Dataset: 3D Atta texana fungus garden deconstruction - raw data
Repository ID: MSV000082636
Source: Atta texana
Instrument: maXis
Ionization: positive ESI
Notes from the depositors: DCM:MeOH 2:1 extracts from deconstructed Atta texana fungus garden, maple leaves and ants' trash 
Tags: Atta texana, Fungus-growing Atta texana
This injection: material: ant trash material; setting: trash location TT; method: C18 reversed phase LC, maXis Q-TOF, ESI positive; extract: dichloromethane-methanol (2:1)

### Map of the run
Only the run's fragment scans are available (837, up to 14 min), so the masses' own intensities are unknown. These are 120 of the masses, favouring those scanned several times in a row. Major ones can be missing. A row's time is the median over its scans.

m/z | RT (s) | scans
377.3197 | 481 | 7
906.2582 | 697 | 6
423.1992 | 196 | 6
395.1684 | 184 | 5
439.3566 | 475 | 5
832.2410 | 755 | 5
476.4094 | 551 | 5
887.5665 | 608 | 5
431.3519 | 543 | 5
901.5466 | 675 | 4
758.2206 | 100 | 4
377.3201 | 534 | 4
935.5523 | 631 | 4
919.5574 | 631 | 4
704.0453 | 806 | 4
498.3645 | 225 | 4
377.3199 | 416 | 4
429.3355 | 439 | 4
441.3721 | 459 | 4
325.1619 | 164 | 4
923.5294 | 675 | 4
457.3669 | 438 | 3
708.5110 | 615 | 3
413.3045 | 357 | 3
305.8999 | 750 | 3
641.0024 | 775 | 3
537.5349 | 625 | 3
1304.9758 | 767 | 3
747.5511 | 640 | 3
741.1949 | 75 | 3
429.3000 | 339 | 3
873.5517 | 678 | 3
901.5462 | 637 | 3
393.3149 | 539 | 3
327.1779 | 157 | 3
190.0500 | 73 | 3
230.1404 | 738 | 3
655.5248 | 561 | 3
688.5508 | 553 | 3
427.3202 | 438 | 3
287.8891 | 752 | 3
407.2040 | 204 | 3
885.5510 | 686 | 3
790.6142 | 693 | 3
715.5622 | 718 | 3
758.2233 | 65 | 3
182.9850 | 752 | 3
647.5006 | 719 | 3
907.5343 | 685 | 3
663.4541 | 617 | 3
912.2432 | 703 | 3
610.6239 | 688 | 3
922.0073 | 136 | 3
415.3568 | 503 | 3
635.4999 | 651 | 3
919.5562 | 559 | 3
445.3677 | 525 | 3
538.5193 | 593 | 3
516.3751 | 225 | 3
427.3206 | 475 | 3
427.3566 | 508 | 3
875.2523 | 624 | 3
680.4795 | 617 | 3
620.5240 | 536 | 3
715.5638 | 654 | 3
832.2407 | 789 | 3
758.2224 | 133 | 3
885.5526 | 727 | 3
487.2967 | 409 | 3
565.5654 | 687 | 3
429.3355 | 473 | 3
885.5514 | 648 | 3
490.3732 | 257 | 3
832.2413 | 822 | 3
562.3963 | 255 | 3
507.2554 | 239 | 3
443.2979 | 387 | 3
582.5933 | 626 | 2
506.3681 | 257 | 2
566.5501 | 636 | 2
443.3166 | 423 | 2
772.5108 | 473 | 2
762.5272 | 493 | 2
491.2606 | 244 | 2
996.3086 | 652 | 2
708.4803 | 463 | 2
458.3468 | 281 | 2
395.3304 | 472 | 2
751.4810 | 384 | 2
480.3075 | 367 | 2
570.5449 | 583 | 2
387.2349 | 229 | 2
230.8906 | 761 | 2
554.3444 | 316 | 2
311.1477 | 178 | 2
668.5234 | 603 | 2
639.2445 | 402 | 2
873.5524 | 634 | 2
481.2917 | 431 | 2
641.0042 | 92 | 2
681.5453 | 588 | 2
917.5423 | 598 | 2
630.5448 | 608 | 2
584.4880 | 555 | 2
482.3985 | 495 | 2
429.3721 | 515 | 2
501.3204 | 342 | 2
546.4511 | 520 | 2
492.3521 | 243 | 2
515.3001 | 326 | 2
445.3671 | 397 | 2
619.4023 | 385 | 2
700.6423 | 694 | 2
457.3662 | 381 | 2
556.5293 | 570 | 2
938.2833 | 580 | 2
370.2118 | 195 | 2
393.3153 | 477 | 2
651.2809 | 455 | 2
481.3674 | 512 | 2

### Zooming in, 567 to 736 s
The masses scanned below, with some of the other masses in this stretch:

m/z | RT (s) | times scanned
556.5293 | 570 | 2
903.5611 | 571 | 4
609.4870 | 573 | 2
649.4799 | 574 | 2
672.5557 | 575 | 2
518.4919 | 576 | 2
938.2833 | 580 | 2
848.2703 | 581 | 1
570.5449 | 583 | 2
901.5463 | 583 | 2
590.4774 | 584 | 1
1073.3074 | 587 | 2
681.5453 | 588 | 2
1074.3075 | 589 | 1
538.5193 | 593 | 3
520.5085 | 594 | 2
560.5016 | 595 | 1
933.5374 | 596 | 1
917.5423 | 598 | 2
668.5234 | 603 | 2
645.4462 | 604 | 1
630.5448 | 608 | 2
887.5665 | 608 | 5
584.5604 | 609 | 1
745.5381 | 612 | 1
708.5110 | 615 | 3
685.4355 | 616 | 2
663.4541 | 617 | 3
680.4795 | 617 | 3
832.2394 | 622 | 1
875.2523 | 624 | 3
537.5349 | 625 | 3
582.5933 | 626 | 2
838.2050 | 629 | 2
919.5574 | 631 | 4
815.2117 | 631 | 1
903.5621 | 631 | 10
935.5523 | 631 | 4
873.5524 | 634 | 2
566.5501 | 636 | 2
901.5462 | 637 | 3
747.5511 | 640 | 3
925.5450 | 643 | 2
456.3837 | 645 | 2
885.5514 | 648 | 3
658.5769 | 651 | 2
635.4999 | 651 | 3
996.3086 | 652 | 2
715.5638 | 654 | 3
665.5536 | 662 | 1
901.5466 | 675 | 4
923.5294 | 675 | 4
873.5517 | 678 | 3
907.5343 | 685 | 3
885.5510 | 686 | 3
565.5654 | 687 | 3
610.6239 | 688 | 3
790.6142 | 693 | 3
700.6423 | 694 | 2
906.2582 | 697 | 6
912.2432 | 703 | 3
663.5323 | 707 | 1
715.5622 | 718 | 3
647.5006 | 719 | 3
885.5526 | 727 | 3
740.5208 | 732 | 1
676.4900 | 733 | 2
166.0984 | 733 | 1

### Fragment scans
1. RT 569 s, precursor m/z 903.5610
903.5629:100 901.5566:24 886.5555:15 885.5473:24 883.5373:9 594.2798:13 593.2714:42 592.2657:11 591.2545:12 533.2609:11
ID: Best ion formula, uncertain: C55H75N4O7+.

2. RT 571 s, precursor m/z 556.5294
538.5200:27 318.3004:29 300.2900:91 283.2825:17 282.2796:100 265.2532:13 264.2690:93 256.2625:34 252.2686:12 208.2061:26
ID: Precursor loses H2O to 538.5200. Tentatively the lipid Cer 34:0;O3 (C34H69NO4, [M+H]+).

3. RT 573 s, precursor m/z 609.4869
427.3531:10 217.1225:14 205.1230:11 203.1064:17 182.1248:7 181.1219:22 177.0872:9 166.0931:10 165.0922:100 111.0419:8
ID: Best ion formula, uncertain: C40H65O4+. This scan alone may not settle the call.

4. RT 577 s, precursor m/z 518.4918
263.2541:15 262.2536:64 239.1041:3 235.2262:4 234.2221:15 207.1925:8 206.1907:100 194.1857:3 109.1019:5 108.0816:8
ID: C34H64NO2+; most likely C34H65NO3 as [M+H-H2O]+. No structure assigned. Likely class: Fatty Acyls.

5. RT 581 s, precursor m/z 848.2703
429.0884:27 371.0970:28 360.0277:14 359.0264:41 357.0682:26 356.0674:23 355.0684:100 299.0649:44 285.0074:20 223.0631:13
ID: Reads as siloxane background ion.

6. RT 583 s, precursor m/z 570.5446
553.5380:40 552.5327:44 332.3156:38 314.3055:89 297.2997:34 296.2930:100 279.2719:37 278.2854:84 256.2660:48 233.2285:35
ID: Precursor loses H2O to 552.5327. Composition C35H72NO4+; not identified further. This scan alone may not settle the call.

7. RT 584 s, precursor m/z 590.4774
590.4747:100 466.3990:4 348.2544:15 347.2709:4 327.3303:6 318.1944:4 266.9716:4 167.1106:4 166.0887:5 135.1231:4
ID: Best ion formula, uncertain: C36H64NO5+.

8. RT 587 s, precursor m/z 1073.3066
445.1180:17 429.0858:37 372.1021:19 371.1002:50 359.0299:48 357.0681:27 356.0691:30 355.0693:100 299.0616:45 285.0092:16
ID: Reads as siloxane background ion.

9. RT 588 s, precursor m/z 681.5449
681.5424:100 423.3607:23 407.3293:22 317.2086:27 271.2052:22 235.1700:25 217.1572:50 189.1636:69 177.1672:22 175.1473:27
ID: Composition C44H73O5+; not identified further. This scan alone may not settle the call.
Chance of each structure for C44H72O5 [M+H]+: 12% C=C(C)C12CC(OC(=O)CCCCCCCCCCCCC)C3(CCC4(C)C(CCC5C6(C)CCC(O)C(C)(C)C6CCC54C)C13)C(=O)O2; 88% other

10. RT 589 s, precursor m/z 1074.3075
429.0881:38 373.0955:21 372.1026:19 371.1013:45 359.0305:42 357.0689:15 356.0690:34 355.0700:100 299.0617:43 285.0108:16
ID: Reads as siloxane background ion.

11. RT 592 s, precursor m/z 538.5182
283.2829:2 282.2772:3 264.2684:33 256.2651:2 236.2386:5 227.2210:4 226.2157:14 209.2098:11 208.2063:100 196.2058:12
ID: Cer 34:1;O2, C34H67NO3, [M+H]+; ceramide by its class-specific fragments. Sum composition; the individual chains are not resolved.

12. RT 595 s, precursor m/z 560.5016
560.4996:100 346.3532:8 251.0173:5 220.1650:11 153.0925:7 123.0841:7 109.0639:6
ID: Comes out with scan 11, and the two masses fit one molecule, C34H67NO3, as [M+H]+ there and [M+Na]+ here. The ion is then C34H67NNaO3+.

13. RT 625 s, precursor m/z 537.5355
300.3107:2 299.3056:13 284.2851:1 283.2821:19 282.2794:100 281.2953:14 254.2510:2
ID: [M+H]+ of C34H68N2O2; a weak lead is N-[2-(hexadecanoylamino)ethyl]hexadecanamide, CCCCCCCCCCCCCCCC(=O)NCCNC(=O)CCCCCCCCCCCCCCC or something close to it. Likely class: Fatty Acyls.

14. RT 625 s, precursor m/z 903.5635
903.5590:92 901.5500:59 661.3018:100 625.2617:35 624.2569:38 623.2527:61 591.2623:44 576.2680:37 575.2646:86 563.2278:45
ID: C55H75N4O7+; most likely C55H74N4O7 as [M+H]+. No structure assigned. This scan alone may not settle the call.
Chance of each structure for C55H74N4O7 [M+H]+: 5% CCC1=C(C)C2=NC1=CC1=C(C)C3=C(O)C(O)(C(=O)OC)C(=C4NC(=CC5=NC(=C2)C(C(C)=O)=C5C)C(C)C4CCC(=O)OCC=C(C)CCCC(C)CCCC(C)CCCC(C)C)C3=N1; 5% C=Cc1c(C)c2cc3nc(c4c5nc(cc6[nH]c(cc1[nH]2)c(C)c6CC)C(C)=C5C(=O)OC4(O)C(=O)OC)C(CCC(=O)OCC=C(C)CCCC(C)CCCC(C)CCCC(C)C)C3C; 90% other

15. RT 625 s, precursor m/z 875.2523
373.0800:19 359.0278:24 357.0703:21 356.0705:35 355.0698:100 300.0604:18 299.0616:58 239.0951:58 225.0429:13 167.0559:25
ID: Reads as siloxane background ion.

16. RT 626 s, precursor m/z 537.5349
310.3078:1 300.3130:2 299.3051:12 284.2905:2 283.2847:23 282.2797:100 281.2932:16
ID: [M+H]+ of C34H68N2O2; a weak lead is N-[2-(hexadecanoylamino)ethyl]hexadecanamide, CCCCCCCCCCCCCCCC(=O)NCCNC(=O)CCCCCCCCCCCCCCC or something close to it. Likely class: Fatty Acyls.

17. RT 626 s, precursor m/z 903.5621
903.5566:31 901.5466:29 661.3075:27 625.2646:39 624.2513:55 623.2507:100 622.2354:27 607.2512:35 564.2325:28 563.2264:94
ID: C55H75N4O7+; most likely C55H74N4O7 as [M+H]+. No structure assigned. Likely class: Tetrapyrroles and derivatives.
Chance of each structure for C55H74N4O7 [M+H]+: 7% CCC1=C(C)C2=NC1=CC1=C(C)C3=C(O)C(O)(C(=O)OC)C(=C4NC(=CC5=NC(=C2)C(C(C)=O)=C5C)C(C)C4CCC(=O)OCC=C(C)CCCC(C)CCCC(C)CCCC(C)C)C3=N1; 6% C=Cc1c(C)c2cc3nc(c4c5nc(cc6[nH]c(cc1[nH]2)c(C)c6CC)C(C)=C5C(=O)OC4(O)C(=O)OC)C(CCC(=O)OCC=C(C)CCCC(C)CCCC(C)CCCC(C)C)C3C; 87% other

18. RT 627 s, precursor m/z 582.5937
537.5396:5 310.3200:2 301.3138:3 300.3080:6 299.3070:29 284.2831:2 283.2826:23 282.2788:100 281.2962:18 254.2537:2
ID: Best ion formula, uncertain: C36H76N3O2+.
Chance of each structure for C36H72N2O2 [M+NH4]+: 48% N-[2-(hexadecanoylamino)ethyl]octadecanamide, CCCCCCCCCCCCCCCCCC(=O)NCCNC(=O)CCCCCCCCCCCCCCC; 52% other

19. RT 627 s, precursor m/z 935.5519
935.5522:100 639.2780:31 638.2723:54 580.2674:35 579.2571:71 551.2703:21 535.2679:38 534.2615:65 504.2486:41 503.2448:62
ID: Unknown.

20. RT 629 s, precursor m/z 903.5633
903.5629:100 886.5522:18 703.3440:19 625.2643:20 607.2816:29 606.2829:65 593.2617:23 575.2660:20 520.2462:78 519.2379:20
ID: C55H75N4O7+; most likely C55H74N4O7 as [M+H]+. No structure assigned. This scan alone may not settle the call.

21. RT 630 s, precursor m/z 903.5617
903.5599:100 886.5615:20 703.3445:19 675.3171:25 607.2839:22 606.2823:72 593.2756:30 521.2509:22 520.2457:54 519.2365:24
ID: C55H75N4O7+; most likely C55H74N4O7 as [M+H]+. No structure assigned.

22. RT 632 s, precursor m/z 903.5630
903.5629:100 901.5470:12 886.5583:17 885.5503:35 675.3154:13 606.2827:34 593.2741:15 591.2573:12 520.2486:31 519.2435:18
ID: Precursor loses H2O to 885.5503. C55H75N4O7+; most likely C55H74N4O7 as [M+H]+. No structure assigned. This scan alone may not settle the call.

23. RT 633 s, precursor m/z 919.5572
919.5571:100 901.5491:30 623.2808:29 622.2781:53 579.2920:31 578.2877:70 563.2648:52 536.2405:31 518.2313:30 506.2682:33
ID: Precursor loses H2O to 901.5491.

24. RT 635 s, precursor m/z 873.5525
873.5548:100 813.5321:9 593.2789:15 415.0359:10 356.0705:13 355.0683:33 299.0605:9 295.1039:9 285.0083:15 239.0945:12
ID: Reads as siloxane background ion. This scan alone may not settle the call.

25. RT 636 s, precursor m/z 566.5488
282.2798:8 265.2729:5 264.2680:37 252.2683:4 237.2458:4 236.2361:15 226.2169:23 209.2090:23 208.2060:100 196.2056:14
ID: [M+H]+ of Cer 36:1;O2, C36H71NO3 (rule-based lipid annotation).

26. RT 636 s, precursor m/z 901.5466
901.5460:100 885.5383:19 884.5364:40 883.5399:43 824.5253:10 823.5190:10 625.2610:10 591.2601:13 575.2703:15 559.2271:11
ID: Precursor loses H2O to 883.5399. Best ion formula, uncertain: C55H73N4O7+. This scan alone may not settle the call.

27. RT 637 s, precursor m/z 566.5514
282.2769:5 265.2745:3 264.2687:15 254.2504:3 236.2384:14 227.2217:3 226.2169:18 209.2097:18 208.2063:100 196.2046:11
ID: Tentatively the lipid Cer 36:1;O2 (C36H71NO3, [M+H]+). This scan alone may not settle the call.

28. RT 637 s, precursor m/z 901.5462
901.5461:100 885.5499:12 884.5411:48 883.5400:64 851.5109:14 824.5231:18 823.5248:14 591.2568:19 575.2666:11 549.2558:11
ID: Best ion formula, uncertain: C55H73N4O7+. This scan alone may not settle the call.

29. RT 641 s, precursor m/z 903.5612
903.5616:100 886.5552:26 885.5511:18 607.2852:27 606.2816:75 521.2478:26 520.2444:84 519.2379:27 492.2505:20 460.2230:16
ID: Precursor loses H2O to 885.5511. C55H75N4O7+; most likely C55H74N4O7 as [M+H]+. No structure assigned. This scan alone may not settle the call.

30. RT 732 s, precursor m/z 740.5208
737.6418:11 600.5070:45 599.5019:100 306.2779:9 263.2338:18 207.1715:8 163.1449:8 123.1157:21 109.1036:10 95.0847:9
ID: Lipid: PE 36:4 (C41H74NO8P, [M+H]+).

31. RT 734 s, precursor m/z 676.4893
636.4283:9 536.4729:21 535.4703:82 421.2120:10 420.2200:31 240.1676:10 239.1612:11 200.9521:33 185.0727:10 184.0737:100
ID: Composition C36H71NO8P+; not identified further. Likely class: Glycerophospholipids.

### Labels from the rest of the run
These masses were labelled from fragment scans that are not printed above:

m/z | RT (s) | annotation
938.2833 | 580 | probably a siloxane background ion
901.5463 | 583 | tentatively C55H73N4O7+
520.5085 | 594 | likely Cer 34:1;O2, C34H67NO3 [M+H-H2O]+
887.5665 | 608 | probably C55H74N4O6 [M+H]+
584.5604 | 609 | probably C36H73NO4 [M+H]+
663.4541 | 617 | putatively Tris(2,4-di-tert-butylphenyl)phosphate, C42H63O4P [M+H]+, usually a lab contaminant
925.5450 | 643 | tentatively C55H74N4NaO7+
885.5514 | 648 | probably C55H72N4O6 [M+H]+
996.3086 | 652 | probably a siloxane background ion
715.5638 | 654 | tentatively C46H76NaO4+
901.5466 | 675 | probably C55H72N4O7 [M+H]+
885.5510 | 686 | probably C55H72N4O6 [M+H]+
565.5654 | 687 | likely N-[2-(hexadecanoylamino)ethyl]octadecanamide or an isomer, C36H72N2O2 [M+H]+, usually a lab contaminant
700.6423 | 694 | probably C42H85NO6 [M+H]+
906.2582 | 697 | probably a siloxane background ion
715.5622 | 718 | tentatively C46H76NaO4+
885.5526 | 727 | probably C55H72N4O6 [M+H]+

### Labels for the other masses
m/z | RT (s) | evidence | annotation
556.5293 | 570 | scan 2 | tentatively Cer 34:0;O3, C34H69NO4 [M+H]+
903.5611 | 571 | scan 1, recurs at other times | tentatively C55H75N4O7+ (perhaps background, or a peak's tail)
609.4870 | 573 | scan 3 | tentatively C40H65O4+
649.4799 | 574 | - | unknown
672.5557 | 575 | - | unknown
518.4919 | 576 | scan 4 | probably C34H65NO3 [M+H-H2O]+
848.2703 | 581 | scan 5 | probably a siloxane background ion
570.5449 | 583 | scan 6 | probably C35H72NO4+
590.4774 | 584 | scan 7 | tentatively C36H64NO5+
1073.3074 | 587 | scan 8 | probably a siloxane background ion
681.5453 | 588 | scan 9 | probably C44H73O5+
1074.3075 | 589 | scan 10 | probably a siloxane background ion
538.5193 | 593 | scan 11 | Cer 34:1;O2, C34H67NO3 [M+H]+
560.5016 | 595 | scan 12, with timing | probably [M+Na]+ of the molecule that gives 538.5193 (Cer 34:1;O2)
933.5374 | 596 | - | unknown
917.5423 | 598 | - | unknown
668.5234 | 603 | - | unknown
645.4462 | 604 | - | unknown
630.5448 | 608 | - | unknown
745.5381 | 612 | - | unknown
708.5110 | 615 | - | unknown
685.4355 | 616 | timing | probably [M+Na]+ of the molecule that gives 663.4541 (putatively Tris(2,4-di-tert-butylphenyl)phosphate), usually a lab contaminant
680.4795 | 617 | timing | probably [M+NH4]+ of the molecule that gives 663.4541 (putatively Tris(2,4-di-tert-butylphenyl)phosphate), usually a lab contaminant
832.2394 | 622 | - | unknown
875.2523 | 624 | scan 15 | probably a siloxane background ion
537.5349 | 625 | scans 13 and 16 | tentatively N-[2-(hexadecanoylamino)ethyl]hexadecanamide or an isomer, C34H68N2O2 [M+H]+, usually a lab contaminant
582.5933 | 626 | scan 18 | tentatively C36H76N3O2+
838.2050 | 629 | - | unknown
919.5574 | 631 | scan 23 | unknown
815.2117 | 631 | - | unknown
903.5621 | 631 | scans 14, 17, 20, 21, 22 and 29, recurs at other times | probably C55H74N4O7 [M+H]+ (perhaps background, or a peak's tail)
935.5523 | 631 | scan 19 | unknown
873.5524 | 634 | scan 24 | probably a siloxane background ion
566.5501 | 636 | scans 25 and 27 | Cer 36:1;O2, C36H71NO3 [M+H]+
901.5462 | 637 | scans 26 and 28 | tentatively C55H73N4O7+
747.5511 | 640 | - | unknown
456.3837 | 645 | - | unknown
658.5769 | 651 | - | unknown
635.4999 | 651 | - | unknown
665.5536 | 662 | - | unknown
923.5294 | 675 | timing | probably [M+Na]+ of the molecule that gives 901.5466 (C55H72N4O7)
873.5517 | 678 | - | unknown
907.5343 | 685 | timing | probably [M+Na]+ of the molecule that gives 885.5510 (C55H72N4O6)
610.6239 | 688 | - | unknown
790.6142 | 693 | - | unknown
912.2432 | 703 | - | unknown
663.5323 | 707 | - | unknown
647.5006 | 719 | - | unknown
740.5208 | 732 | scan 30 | PE 36:4, C41H74NO8P [M+H]+
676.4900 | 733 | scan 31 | C36H71NO8P+
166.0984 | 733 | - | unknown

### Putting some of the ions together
- At 593 s, 2 masses probably come from one molecule, Cer 34:1;O2 (C34H67NO3): 538.5193 [M+H]+ and 560.5016 [M+Na]+.
- At 617 s, 3 masses probably come from one molecule, putatively Tris(2,4-di-tert-butylphenyl)phosphate (C42H63O4P), usually a lab contaminant: 663.4541 [M+H]+, 685.4355 [M+Na]+ and 680.4795 [M+NH4]+.
- At 675 s, 2 masses probably come from one molecule, C55H72N4O7: 901.5466 [M+H]+ and 923.5294 [M+Na]+.
- At 686 s, 2 masses probably come from one molecule, C55H72N4O6: 885.5510 [M+H]+ and 907.5343 [M+Na]+.